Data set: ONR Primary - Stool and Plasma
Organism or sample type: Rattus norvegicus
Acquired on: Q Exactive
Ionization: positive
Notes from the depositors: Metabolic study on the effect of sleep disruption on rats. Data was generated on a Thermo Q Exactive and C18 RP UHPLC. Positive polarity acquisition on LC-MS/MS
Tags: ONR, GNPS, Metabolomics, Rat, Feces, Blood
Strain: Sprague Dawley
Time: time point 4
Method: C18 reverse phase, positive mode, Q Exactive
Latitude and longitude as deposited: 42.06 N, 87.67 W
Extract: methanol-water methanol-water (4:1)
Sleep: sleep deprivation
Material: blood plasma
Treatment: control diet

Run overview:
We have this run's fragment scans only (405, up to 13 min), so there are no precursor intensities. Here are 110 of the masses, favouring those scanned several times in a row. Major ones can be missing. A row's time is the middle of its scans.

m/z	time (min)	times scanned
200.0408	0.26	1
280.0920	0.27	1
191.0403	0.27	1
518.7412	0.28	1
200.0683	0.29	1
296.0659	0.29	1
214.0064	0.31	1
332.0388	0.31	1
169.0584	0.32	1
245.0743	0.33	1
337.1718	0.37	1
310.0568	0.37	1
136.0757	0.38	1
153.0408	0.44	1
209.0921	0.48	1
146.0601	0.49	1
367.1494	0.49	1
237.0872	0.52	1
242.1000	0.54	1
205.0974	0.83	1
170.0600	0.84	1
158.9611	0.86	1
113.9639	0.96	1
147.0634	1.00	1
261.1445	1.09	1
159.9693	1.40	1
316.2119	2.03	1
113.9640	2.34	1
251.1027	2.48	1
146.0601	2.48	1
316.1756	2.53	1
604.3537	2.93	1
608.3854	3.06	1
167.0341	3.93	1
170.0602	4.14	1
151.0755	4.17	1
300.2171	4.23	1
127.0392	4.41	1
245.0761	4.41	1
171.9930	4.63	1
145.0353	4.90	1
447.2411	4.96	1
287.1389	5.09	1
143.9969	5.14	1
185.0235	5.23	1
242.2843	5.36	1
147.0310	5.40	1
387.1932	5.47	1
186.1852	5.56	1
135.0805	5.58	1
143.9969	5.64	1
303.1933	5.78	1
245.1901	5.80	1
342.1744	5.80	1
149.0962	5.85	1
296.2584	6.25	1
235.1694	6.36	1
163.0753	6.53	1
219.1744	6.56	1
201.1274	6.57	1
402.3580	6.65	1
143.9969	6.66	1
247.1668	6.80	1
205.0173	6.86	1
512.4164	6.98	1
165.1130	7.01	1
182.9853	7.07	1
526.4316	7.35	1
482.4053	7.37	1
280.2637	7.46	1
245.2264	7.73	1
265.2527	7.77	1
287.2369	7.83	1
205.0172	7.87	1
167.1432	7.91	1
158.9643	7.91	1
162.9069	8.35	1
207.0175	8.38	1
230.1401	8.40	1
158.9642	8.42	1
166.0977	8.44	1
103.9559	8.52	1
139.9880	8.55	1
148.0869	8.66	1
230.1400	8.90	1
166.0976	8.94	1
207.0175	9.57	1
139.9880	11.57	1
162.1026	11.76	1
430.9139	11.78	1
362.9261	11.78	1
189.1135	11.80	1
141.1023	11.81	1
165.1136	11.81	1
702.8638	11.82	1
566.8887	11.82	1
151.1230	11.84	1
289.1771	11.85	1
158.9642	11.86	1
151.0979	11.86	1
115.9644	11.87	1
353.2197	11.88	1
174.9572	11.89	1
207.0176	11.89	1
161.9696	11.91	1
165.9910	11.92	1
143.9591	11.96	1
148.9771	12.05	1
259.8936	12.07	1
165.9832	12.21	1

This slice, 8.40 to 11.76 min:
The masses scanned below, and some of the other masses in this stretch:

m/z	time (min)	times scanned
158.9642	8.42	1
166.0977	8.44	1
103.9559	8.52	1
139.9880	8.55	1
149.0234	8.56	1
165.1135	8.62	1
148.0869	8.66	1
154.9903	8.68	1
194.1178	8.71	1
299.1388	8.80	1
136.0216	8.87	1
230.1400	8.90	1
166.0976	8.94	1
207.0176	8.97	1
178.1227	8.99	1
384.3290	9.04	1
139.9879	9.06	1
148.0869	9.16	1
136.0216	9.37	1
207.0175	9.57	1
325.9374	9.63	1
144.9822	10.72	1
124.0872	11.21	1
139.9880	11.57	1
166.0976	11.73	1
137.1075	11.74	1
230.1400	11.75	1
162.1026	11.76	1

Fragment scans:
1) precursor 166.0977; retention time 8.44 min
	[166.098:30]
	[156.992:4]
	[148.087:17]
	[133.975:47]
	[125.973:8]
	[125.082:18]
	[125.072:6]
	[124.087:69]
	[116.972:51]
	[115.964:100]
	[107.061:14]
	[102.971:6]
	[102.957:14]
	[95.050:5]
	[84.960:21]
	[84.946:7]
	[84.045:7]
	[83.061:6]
Composition C8H12N3O+; not identified further. A better scan would help confirm this. Some main peaks are unassigned, so the spectrum may be mixed.

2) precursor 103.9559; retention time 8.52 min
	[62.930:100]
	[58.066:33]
Likely inorganic or metal-containing ion. A better scan would help confirm this.

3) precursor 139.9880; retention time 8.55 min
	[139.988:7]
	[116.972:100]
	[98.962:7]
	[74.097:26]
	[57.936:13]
Likely inorganic or metal-containing ion.

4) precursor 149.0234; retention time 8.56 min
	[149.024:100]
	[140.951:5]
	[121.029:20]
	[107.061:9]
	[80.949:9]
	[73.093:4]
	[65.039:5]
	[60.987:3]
Composition C8H5O3+; not identified further.

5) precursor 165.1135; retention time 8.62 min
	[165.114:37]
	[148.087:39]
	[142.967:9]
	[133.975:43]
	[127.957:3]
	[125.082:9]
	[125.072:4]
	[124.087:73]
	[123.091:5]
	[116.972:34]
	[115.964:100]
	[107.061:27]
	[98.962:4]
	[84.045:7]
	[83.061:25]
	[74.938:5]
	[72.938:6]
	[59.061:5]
Tentative composition C8H13N4+.

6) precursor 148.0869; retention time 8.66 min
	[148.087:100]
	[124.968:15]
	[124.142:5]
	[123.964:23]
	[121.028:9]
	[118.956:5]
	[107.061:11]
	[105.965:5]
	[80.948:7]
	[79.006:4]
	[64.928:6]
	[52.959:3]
Tentative composition C8H10N3+.

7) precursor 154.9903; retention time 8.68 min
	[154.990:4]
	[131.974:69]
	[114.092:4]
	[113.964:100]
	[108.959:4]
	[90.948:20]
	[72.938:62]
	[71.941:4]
Likely inorganic or metal-containing ion.

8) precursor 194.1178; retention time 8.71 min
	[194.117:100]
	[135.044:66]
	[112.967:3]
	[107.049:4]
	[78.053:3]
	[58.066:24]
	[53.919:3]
Tentatively (4-carboxyphenyl)methyl-trimethylazanium, C[N+](C)(C)Cc1ccc(C(=O)O)cc1 (C11H16NO2, [M]+).
Candidates for C11H16NO2 [M]+, with the chance of each:
(4-carboxyphenyl)methyl-trimethylazanium, C[N+](C)(C)Cc1ccc(C(=O)O)cc1, p=58%
(3-carboxyphenyl)methyl-trimethylazanium, C[N+](C)(C)Cc1cccc(C(=O)O)c1, p=6%
none of these, p=36%
Assigned peaks:
194.117 precursor
135.044 C8H7O2+ (C3H9N lost)
107.049 C7H7O+ (C4H9NO lost)
58.066 C3H8N+ (C8H8O2 lost)

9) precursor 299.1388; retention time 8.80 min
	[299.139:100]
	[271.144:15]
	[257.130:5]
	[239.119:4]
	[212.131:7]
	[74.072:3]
Likely formula C17H18N2O3 ([M+H]+, ion C17H19N2O3+).
Candidates for C17H18N2O3 [M+H]+, with the chance of each:
CN(C)c1ccc2c(c1)CCC(=O)C1=C2NC(C(=O)O)C=C1, p=7%
CC(=O)Nc1ccc(N=C2C(=O)C3CCCCC3C2=O)cc1, p=5%
CC(=O)C1CCc2c3c(n(C)c21)C(=O)C(N1CC1)=C(C)C3=O, p=3%
none of these, p=85%
Assigned peaks:
299.139 precursor
271.144 C16H19N2O2+ (CO lost)
257.130 C15H17N2O2+ (C2H2O lost)
239.119 C15H15N2O+ (C2H4O2 lost)
212.131 C14H16N2+•

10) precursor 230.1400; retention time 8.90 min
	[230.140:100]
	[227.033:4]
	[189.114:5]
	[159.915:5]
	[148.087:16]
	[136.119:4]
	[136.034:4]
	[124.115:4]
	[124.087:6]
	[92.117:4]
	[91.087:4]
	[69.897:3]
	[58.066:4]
Composition C12H16N5+; not identified further. A better scan would help confirm this.

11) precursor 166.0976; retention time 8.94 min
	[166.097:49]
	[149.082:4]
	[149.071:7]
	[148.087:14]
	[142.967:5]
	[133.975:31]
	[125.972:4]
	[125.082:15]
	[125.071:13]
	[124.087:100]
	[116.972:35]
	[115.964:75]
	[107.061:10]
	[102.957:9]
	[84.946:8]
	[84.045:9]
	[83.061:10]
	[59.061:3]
Composition C8H12N3O+; not identified further. A better scan would help confirm this.

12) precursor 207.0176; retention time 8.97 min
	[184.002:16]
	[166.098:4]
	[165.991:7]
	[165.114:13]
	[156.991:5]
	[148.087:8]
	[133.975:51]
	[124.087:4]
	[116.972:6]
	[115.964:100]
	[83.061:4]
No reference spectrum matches. No confident formula.

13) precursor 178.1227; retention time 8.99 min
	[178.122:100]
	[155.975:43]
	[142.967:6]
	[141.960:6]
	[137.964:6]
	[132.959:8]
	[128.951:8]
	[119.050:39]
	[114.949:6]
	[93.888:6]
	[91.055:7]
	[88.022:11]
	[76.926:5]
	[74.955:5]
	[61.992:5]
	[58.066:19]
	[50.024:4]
Composition C11H16NO+; not identified further.

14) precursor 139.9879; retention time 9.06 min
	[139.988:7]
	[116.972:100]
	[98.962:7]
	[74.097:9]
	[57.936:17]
Likely inorganic or metal-containing ion. A better scan would help confirm this.

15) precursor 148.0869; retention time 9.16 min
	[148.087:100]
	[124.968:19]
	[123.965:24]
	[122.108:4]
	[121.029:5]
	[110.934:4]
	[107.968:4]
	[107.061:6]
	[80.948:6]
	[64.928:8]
Tentative composition C8H10N3+.

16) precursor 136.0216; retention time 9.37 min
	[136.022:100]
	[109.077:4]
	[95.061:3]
Tentative composition C7H6NS+. A better scan would help confirm this.

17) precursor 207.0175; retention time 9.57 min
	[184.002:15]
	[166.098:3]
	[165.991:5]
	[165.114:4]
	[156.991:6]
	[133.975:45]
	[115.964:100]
Likely inorganic or metal-containing ion. A better scan would help confirm this.

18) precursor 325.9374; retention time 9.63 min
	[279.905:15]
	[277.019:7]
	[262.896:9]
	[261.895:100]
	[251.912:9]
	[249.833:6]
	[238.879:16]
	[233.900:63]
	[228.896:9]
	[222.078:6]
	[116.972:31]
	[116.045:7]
Likely inorganic or metal-containing ion.

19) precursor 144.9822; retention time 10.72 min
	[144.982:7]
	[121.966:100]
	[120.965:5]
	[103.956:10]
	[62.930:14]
Likely inorganic or metal-containing ion.

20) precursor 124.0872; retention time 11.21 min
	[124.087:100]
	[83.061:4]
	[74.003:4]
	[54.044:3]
Composition C6H10N3+; not identified further. A better scan would help confirm this.

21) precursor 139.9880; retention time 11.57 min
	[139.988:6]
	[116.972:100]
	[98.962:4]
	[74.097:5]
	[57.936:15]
Likely inorganic or metal-containing ion. A better scan would help confirm this.

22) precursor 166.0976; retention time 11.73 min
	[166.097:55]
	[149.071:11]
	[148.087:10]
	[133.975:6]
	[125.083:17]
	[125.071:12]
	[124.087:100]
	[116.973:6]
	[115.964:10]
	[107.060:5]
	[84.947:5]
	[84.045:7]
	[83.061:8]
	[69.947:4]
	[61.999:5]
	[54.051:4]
Likely formula C8H11N3O ([M+H]+, ion C8H12N3O+).
Candidates for C8H11N3O [M+H]+, with the chance of each:
N-(2,5-dimethylpyrimidin-4-yl)acetamide, CC(=O)Nc1nc(C)ncc1C (in silico), p=9%
CC(=O)Nc1cnc(C)nc1C (in silico), p=4%
CC(=O)Nc1nc(C)cnc1C (in silico), p=4%
none of these, p=83%
Assigned peaks:
166.097 precursor
149.071 C8H9N2O+ (NH3 lost)
148.087 C8H10N3+ (H2O lost)
125.071 C6H9N2O+ (C2H3N lost)
124.087 C6H10N3+ (C2H2O lost)
107.060 C6H7N2+ (C2H5NO lost)
84.045 C4H6NO+ (C4H6N2 lost)
83.061 C4H7N2+ (C4H5NO lost)

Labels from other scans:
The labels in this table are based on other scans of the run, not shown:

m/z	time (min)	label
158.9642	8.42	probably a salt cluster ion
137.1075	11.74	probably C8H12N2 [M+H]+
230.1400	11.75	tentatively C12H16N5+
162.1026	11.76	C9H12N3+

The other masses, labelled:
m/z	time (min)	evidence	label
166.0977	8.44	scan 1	probably C8H12N3O+ (the spectrum may be mixed)
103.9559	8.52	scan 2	probably an inorganic or metal-containing ion
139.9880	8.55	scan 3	probably an inorganic or metal-containing ion
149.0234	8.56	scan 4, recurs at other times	probably C8H5O3+ (perhaps background, or a peak's tail)
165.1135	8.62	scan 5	tentatively C8H13N4+
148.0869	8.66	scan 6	tentatively C8H10N3+
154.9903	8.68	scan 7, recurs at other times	probably an inorganic or metal-containing ion (perhaps background, or a peak's tail)
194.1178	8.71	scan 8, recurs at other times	tentatively (4-carboxyphenyl)methyl-trimethylazanium, C11H16NO2 [M]+, usually a lab contaminant (perhaps background, or a peak's tail)
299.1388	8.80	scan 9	probably C17H18N2O3 [M+H]+
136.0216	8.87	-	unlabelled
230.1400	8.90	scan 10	probably C12H16N5+
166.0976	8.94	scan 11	probably C8H12N3O+
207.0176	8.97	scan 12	unlabelled
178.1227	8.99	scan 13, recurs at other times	probably C11H16NO+ (perhaps background, or a peak's tail)
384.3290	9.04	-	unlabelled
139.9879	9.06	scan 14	probably an inorganic or metal-containing ion
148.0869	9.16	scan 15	tentatively C8H10N3+
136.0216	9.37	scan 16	tentatively C7H6NS+
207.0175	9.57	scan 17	probably an inorganic or metal-containing ion
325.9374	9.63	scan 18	probably an inorganic or metal-containing ion
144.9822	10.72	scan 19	probably an inorganic or metal-containing ion
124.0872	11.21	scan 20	probably C6H10N3+
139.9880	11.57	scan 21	probably an inorganic or metal-containing ion
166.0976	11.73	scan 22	probably C8H11N3O [M+H]+